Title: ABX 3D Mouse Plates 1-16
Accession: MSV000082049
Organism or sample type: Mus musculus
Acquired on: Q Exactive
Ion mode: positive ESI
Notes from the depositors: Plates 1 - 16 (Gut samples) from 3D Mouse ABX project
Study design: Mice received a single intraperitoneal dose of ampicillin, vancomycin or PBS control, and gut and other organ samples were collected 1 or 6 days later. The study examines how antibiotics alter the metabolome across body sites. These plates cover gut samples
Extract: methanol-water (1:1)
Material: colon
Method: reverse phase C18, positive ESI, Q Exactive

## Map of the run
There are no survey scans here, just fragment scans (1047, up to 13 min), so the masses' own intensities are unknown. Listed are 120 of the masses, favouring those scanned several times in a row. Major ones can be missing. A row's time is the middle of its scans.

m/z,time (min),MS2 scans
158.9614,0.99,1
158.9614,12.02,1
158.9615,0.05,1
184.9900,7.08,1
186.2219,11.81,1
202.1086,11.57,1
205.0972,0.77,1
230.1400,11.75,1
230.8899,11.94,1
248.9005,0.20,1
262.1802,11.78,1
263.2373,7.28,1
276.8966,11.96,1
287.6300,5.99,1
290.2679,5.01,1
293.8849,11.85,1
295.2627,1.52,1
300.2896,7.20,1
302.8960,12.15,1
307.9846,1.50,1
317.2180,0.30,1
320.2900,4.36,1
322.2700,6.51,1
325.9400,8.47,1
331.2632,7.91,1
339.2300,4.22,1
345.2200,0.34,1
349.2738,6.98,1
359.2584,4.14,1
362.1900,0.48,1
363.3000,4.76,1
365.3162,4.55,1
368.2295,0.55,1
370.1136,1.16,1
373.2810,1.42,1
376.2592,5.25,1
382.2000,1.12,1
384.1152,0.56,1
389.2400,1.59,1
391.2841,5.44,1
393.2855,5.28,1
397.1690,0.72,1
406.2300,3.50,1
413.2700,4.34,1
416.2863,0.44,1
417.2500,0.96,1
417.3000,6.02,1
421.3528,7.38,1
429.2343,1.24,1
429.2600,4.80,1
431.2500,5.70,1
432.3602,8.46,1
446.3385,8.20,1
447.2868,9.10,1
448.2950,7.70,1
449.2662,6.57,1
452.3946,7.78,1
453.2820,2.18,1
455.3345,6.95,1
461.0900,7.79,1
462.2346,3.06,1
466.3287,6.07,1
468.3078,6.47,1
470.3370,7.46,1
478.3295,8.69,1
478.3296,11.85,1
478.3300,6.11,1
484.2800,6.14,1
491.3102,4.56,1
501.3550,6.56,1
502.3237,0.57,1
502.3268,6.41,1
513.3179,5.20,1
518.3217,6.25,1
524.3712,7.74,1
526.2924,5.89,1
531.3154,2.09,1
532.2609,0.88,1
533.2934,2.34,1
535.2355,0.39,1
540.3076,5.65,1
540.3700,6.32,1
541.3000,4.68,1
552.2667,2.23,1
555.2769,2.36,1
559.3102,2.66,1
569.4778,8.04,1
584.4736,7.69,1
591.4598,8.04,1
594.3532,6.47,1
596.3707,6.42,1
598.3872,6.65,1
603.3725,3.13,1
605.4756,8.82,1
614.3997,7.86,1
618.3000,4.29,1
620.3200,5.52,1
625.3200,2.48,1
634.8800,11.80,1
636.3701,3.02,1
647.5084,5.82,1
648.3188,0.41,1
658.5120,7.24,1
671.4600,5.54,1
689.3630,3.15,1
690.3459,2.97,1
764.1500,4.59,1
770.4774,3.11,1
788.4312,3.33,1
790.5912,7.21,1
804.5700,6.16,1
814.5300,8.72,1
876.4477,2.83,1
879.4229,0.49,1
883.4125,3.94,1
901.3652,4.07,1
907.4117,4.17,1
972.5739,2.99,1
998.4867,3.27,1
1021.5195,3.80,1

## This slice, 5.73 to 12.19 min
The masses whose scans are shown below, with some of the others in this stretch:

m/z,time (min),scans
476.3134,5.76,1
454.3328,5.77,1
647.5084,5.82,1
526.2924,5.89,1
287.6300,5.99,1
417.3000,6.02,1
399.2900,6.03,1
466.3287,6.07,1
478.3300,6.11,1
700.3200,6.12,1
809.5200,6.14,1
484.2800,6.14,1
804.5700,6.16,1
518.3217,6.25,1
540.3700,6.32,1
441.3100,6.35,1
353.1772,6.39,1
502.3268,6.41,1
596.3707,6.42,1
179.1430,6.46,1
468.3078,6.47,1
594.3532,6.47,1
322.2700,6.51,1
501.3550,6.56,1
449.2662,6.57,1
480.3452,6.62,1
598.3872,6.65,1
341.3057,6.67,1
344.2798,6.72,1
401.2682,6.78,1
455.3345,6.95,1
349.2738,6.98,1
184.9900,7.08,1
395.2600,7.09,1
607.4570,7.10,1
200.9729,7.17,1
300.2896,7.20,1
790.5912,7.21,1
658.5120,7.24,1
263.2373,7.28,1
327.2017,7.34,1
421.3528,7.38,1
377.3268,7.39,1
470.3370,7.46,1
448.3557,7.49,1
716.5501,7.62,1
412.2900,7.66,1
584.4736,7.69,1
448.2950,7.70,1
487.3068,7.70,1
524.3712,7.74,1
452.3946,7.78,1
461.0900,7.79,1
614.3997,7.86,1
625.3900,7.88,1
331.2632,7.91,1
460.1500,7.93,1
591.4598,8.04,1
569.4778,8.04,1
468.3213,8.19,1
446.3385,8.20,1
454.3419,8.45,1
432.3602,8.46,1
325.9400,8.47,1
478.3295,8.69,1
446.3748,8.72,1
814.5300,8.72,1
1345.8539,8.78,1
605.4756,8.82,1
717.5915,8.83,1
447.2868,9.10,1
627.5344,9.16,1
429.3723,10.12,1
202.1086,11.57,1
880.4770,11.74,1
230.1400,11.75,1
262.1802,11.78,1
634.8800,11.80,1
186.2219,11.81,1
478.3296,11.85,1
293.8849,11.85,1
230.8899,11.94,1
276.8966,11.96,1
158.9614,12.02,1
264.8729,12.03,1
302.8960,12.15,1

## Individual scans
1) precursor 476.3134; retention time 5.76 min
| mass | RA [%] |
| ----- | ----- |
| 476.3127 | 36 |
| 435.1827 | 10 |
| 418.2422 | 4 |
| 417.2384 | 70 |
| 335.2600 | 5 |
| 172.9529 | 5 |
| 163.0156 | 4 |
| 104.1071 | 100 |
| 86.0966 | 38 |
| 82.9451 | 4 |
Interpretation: Probably LPC O-14:0, C22H48NO6P, as [M+Na]+.
Peak formulas, by exact mass:
m/z 86.0966 C5H12N+
m/z 104.1071 C5H14NO+
m/z 417.2384 C19H39NaO6P+ (loss of C3H9N)
m/z 476.3127 C22H48NNaO6P+ (precursor)

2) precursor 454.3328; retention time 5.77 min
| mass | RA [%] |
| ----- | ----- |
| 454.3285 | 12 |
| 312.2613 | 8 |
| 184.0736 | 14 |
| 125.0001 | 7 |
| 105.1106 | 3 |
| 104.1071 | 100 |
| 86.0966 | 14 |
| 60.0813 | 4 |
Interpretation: Elutes with scan 1, and together they fit one molecule, C22H48NO6P, as [M+Na]+ there and [M+H]+ here. Without that clue: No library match. No confident formula. Small ions: 104.1071 C5H14NO+, 86.0966 C5H12N+. Possible markers: 104.1071 (choline).

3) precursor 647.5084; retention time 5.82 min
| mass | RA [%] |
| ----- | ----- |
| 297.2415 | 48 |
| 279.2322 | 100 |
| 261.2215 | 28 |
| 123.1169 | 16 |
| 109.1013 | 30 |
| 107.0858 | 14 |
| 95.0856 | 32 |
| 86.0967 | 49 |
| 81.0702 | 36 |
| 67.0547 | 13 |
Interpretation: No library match. No confident formula. Small ions: 123.1169 C9H15+, 109.1013 C8H13+, 107.0858 C8H11+, 95.0856 C7H11+, 86.0967 C5H12N+, 81.0702 C6H9+, 67.0547 C5H7+. Possible markers: 86.0967 (leucine or isoleucine immonium).

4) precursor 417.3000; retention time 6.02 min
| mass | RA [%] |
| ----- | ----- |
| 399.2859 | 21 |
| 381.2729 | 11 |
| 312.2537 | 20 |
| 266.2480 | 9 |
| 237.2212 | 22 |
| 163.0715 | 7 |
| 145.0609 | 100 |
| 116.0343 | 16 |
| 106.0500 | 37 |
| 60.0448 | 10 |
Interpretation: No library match. No confident formula. Small ions: 145.0609 C5H9N2O3+, 116.0343 C4H6NO3+, 106.0500 C3H8NO3+, 60.0448 C2H6NO+.

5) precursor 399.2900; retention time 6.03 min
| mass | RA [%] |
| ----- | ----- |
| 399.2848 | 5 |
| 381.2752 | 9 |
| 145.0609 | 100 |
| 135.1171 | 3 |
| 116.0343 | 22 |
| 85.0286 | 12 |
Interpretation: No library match. No confident formula. Small ions: 145.0609 C5H9N2O3+, 116.0343 C4H6NO3+, 85.0286 C4H5O2+.

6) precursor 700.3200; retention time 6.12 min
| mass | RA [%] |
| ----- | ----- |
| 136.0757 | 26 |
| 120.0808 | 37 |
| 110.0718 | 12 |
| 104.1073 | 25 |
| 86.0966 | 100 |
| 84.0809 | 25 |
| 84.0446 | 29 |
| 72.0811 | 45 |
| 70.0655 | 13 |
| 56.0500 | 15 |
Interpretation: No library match. No confident formula. Small ions: 136.0757 C8H10NO+, 120.0808 C8H10N+, 104.1073 C5H14NO+, 86.0966 C5H12N+, 84.0809 C5H10N+, 84.0446 C4H6NO+, 72.0811 C4H10N+, 70.0655 C4H8N+, 56.0500 C3H6N+. Possible markers: 136.0757 (tyrosine immonium), 120.0808 (phenylalanine immonium), 104.1073 (choline).

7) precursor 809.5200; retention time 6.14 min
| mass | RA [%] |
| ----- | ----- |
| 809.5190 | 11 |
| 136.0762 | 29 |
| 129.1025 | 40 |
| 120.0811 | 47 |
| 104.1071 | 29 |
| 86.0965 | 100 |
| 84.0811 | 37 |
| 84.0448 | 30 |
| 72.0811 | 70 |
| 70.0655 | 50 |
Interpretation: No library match. No confident formula. Small ions: 136.0762 C8H10NO+, 129.1025 C6H13N2O+, 120.0811 C8H10N+, 104.1071 C5H14NO+, 86.0965 C5H12N+, 84.0811 C5H10N+, 84.0448 C4H6NO+, 72.0811 C4H10N+, 70.0655 C4H8N+. Possible markers: 136.0762 (tyrosine immonium), 120.0811 (phenylalanine immonium), 104.1071 (choline).

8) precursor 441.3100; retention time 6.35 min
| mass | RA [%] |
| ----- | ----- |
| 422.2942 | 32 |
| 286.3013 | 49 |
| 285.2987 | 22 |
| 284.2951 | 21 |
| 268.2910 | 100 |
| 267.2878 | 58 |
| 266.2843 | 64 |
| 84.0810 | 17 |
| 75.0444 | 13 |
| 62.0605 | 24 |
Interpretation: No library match. No confident formula. Small ions: 84.0810 C5H10N+, 75.0444 C3H7O2+, 62.0605 C2H8NO+. Possible markers: 84.0810 (lysine or pipecolate immonium).

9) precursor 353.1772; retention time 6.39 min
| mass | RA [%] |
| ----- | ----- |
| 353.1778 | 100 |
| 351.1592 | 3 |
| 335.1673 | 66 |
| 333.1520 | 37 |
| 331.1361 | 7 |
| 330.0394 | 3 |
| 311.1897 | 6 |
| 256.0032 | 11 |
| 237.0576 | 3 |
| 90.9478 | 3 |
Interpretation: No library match. Candidate ion formulas, none certain: C20H22FN4O+ 0.62; C19H29O4S+ 0.09. The first would be C20H21FN4O as [M+H]+. If C20H22FN4O+: assigned product ions: 335.1673 C20H20FN4+, 237.0576 C13H6FN4+. Losses from the precursor: H2O to 335.1673.

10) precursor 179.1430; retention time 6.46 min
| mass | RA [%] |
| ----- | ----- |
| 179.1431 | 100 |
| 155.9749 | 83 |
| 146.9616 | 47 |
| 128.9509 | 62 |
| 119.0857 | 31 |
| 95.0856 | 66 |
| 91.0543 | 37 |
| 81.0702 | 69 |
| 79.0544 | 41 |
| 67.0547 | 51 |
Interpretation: The ion is C12H19O+.
Peak formulas, by exact mass:
m/z 67.0547 C5H7+
m/z 79.0544 C6H7+
m/z 81.0702 C6H9+ (loss of C6H10O)
m/z 91.0543 C7H7+ (loss of C5H12O)
m/z 95.0856 C7H11+ (loss of C5H8O)
m/z 119.0857 C9H11+ (loss of C3H8O)
m/z 179.1431 C12H19O+ (precursor)

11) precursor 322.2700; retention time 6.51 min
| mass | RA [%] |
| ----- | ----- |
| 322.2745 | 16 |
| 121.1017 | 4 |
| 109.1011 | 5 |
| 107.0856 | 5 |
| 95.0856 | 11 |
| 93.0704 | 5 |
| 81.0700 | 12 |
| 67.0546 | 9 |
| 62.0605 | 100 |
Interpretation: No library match. No confident formula. Small ions: 95.0856 C7H11+, 81.0700 C6H9+, 67.0546 C5H7+, 62.0605 C2H8NO+.

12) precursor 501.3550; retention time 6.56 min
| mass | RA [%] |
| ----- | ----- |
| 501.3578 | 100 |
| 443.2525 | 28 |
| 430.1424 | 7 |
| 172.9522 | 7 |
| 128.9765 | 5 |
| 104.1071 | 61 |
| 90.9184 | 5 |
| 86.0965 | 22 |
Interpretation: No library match. No confident formula. Small ions: 104.1071 C5H14NO+, 86.0965 C5H12N+. Possible markers: 104.1071 (choline), 86.0965 (leucine or isoleucine immonium).

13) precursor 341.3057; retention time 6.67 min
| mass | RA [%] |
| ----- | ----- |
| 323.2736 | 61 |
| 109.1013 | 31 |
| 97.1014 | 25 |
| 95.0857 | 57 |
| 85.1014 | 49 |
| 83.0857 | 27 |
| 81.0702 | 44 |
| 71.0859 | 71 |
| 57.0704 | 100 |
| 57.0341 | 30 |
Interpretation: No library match. No confident formula. Small ions: 109.1013 C8H13+, 97.1014 C7H13+, 95.0857 C7H11+, 85.1014 C6H13+, 83.0857 C6H11+, 81.0702 C6H9+, 71.0859 C5H11+, 57.0704 C4H9+, 57.0341 C3H5O+.

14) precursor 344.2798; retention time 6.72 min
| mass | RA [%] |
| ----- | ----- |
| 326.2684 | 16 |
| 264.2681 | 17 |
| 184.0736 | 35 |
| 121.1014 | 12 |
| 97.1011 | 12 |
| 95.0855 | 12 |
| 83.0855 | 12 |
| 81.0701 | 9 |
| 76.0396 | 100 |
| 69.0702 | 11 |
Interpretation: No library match. No confident formula. Losses from the precursor: H2O to 326.2684. Small ions: 121.1014 C9H13+, 97.1011 C7H13+, 95.0855 C7H11+, 83.0855 C6H11+, 81.0701 C6H9+, 76.0396 C2H6NO2+, 69.0702 C5H9+.

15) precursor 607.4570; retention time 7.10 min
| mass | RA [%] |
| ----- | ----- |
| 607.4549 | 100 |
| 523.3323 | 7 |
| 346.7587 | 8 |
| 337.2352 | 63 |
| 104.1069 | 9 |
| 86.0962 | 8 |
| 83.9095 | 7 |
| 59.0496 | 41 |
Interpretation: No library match. No confident formula. Small ions: 104.1069 C5H14NO+, 86.0962 C5H12N+, 59.0496 C3H7O+.

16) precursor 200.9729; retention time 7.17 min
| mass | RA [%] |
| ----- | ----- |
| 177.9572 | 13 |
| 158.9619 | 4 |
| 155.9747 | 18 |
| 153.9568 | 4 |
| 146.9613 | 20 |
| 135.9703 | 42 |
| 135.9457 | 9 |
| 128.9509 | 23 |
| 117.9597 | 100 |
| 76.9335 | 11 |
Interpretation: Likely inorganic or metal-containing ion.

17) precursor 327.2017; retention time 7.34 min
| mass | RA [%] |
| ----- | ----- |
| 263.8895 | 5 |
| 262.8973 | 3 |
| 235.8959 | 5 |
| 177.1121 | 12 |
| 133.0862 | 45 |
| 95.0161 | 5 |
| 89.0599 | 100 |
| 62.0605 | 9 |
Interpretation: [M+H]+ of C14H30O8: heptaethylene glycol, OCCOCCOCCOCCOCCOCCOCCO. A better scan would help confirm this.
Chance of each structure for C14H30O8 [M+H]+:
heptaethylene glycol, OCCOCCOCCOCCOCCOCCOCCO 0.90
none of these 0.10
Peak formulas, by exact mass:
m/z 89.0599 C4H9O2+ (*CCOCCO)
m/z 133.0862 C6H13O3+ (*CCOCCOCCO)
m/z 177.1121 C8H17O4+ (*CCOCCOCCOCCO)

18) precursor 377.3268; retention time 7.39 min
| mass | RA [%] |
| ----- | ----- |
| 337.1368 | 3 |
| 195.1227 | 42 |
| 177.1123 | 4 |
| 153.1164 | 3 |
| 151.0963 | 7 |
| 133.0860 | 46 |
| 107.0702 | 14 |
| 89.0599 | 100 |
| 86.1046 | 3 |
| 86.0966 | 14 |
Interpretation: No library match. No confident formula. Small ions: 133.0860 C6H13O3+, 107.0702 C4H11O3+, 89.0599 C4H9O2+, 86.0966 C5H12N+. Possible markers: 133.0860 (polyethylene glycol unit), 89.0599 (polyethylene glycol unit).

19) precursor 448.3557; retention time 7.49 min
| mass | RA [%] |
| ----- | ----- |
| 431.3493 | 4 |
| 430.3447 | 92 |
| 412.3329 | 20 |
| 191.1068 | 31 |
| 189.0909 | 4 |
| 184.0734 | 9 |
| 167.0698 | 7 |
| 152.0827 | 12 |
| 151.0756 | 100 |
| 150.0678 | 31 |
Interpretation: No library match. Candidate ion formulas, none certain: C24H51NO4P+ 0.22. Losses from the precursor: H2O to 430.3447.

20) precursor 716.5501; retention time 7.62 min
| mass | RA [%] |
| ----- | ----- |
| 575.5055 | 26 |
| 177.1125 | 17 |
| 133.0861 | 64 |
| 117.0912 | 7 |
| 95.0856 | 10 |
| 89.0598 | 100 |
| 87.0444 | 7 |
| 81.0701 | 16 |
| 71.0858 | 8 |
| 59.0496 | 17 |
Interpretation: [M+NH4]+ of C36H74O12; a weak lead is CCCCCCCCCCCCCCOCCOCCOCCOCCOCCOCCOCCOCCOCCOCCOCCO or something close to it.
Peak formulas, by exact mass:
m/z 59.0496 C3H7O+
m/z 71.0858 C5H11+
m/z 81.0701 C6H9+
m/z 87.0444 C4H7O2+
m/z 89.0598 C4H9O2+
m/z 95.0856 C7H11+
m/z 117.0912 C6H13O2+
m/z 133.0861 C6H13O3+
m/z 177.1125 C8H17O4+

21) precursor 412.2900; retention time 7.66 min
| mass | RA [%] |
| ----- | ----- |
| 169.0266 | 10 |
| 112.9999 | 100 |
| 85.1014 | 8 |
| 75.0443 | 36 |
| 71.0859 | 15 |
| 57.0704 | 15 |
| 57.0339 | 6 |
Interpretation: Best ion formula, uncertain: C23H42NO3S+. A better scan would help confirm this. Much of the strong signal is not assigned to this ion.

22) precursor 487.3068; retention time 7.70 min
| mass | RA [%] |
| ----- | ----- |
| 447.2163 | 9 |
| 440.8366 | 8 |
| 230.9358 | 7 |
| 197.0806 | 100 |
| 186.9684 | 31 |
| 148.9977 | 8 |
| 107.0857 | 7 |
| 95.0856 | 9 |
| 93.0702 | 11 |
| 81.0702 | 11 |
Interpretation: Best ion formula, uncertain: C29H43O6+. A better scan would help confirm this.
Peak formulas, by exact mass:
m/z 81.0702 C6H9+
m/z 93.0702 C7H9+
m/z 95.0856 C7H11+
m/z 107.0857 C8H11+
m/z 197.0806 C10H13O4+

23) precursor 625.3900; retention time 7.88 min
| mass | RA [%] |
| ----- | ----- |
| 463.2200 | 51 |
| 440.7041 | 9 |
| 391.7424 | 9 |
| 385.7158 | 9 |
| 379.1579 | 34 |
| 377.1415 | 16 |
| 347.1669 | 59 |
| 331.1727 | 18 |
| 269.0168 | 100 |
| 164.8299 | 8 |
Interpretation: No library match. No confident formula.

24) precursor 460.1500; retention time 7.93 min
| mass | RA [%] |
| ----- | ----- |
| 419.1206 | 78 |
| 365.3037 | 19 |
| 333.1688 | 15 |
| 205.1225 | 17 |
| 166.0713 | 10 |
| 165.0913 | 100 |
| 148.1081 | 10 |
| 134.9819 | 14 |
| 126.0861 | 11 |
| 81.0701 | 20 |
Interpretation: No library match. No confident formula. Small ions: 148.1081 C5H14N3O2+, 81.0701 C6H9+.

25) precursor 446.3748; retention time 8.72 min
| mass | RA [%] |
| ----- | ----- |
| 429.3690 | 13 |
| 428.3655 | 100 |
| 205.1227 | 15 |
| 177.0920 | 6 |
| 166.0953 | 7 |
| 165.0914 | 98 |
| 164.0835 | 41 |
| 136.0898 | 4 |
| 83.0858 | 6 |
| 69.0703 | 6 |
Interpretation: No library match. Candidate ion formulas, none certain: C27H48N3O2+ 0.48; C25H53NO3P+ 0.11. Losses from the precursor: H2O to 428.3655. Small ions: 83.0858 C6H11+, 69.0703 C5H9+.

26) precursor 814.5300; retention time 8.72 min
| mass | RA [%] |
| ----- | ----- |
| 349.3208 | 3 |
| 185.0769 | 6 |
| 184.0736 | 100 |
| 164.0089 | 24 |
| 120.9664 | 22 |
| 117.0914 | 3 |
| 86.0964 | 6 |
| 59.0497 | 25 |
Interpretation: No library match. No confident formula. Small ions: 86.0964 C5H12N+, 59.0497 C3H7O+.

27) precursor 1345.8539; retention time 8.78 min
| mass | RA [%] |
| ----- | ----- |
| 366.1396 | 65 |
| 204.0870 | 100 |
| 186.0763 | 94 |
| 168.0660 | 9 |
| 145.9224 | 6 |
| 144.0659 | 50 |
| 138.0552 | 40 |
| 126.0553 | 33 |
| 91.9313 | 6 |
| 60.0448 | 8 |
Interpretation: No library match. No confident formula. Small ions: 168.0660 C8H10NO3+, 144.0659 C6H10NO3+, 138.0552 C7H8NO2+, 126.0553 C6H8NO2+, 60.0448 C2H6NO+.

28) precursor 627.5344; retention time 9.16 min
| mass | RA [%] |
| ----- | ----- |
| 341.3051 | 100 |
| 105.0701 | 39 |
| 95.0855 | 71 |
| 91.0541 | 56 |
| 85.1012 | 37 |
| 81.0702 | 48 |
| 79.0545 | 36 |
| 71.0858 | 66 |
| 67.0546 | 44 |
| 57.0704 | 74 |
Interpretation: Best ion formula, uncertain: C41H71O4+.
Peak formulas, by exact mass:
m/z 57.0704 C4H9+
m/z 67.0546 C5H7+
m/z 71.0858 C5H11+
m/z 79.0545 C6H7+
m/z 81.0702 C6H9+
m/z 85.1012 C6H13+
m/z 91.0541 C7H7+
m/z 95.0855 C7H11+
m/z 105.0701 C8H9+
m/z 341.3051 C21H41O3+

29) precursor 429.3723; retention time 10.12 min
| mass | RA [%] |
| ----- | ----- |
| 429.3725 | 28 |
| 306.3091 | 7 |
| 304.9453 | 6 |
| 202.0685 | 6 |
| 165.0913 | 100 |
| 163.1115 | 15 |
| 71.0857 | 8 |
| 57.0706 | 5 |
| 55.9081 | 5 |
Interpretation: Best ion formula, uncertain: C29H49O2+.
Peak formulas, by exact mass:
m/z 57.0706 C4H9+
m/z 71.0857 C5H11+
m/z 163.1115 C11H15O+
m/z 165.0913 C10H13O2+
m/z 429.3725 C29H49O2+ (precursor)

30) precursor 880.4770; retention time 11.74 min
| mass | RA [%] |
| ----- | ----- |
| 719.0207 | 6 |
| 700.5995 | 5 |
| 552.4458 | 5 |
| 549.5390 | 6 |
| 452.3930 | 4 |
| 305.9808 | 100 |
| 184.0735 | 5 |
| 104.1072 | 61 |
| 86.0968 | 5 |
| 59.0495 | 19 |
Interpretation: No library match. No confident formula. Small ions: 104.1072 C5H14NO+, 86.0968 C5H12N+, 59.0495 C3H7O+. Possible markers: 104.1072 (choline).

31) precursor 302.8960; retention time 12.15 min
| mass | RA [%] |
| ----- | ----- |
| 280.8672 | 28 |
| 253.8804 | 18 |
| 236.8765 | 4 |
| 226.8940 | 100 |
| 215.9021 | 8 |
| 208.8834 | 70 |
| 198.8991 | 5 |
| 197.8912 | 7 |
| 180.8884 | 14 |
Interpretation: Likely inorganic or metal-containing ion.

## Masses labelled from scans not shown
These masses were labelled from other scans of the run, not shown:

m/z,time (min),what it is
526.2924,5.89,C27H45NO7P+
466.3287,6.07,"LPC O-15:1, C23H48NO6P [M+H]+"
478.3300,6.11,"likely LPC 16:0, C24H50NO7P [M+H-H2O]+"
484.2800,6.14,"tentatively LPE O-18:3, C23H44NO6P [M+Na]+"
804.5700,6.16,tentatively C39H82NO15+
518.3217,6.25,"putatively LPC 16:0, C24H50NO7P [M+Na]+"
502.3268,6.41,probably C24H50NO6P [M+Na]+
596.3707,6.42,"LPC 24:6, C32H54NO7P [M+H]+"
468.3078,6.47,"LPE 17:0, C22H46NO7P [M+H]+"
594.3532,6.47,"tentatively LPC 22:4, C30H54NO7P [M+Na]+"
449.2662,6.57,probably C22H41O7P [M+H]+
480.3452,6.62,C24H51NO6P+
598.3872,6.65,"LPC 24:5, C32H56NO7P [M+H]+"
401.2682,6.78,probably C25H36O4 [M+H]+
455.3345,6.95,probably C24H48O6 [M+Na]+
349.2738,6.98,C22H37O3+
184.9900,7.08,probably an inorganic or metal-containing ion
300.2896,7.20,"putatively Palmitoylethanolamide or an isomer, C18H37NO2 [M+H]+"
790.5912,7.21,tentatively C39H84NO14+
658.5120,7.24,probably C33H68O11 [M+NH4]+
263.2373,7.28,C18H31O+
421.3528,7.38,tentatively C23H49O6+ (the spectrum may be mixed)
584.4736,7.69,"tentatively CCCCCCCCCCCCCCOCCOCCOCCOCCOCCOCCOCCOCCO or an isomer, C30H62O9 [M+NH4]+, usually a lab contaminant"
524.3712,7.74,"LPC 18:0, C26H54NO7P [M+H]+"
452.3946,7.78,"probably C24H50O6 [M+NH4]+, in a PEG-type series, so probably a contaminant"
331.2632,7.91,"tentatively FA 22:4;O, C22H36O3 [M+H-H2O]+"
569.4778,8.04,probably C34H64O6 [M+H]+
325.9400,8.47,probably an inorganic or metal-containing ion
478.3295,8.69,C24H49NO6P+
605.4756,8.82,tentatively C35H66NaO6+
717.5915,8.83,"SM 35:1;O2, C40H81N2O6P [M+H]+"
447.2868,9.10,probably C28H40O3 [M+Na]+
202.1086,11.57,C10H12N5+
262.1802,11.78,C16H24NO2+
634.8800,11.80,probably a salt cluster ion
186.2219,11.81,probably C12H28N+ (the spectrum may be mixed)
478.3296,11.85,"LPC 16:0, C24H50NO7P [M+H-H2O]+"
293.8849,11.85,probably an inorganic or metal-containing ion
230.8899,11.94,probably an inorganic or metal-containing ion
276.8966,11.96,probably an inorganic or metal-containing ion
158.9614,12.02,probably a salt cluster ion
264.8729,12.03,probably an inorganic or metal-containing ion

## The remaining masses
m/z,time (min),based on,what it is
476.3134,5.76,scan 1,"likely LPC O-14:0, C22H48NO6P [M+Na]+"
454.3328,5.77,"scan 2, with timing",probably [M+H]+ of the molecule that gives 476.3134 (likely LPC O-14:0)
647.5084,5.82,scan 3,unknown
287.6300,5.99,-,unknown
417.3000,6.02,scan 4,unknown
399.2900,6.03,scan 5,unknown
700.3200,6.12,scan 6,unknown
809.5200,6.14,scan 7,unknown
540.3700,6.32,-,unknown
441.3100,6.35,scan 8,unknown
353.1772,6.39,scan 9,unknown
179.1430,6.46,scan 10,C12H19O+
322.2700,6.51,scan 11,unknown
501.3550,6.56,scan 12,unknown
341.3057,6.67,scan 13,unknown
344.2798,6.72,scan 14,unknown
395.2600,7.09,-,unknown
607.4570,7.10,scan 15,unknown
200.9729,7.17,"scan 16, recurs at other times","probably an inorganic or metal-containing ion (perhaps background, or a peak's tail)"
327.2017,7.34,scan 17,"likely heptaethylene glycol, C14H30O8 [M+H]+, usually a lab contaminant"
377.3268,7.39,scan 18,unknown
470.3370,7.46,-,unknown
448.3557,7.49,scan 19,unknown
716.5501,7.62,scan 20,"tentatively CCCCCCCCCCCCCCOCCOCCOCCOCCOCCOCCOCCOCCOCCOCCOCCO or an isomer, C36H74O12 [M+NH4]+, usually a lab contaminant"
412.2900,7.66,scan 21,tentatively C23H42NO3S+ (the spectrum may be mixed)
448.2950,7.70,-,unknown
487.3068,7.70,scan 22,tentatively C29H43O6+
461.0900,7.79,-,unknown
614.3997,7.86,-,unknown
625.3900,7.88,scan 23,unknown
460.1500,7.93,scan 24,unknown
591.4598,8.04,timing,probably [M+Na]+ of the molecule that gives 569.4778 (C34H64O6)
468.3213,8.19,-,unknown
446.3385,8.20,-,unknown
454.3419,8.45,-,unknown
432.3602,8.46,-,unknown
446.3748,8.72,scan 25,unknown
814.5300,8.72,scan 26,unknown
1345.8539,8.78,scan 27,unknown
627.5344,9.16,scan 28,tentatively C41H71O4+
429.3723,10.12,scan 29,tentatively C29H49O2+
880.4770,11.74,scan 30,unknown
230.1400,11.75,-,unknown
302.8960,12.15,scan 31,probably an inorganic or metal-containing ion

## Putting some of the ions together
- At 5.76 min, 2 masses probably come from one molecule, likely LPC O-14:0 (C22H48NO6P): 476.3134 [M+Na]+ and 454.3328 [M+H]+.
- At 8.04 min, 2 masses probably come from one molecule, C34H64O6: 569.4778 [M+H]+ and 591.4598 [M+Na]+.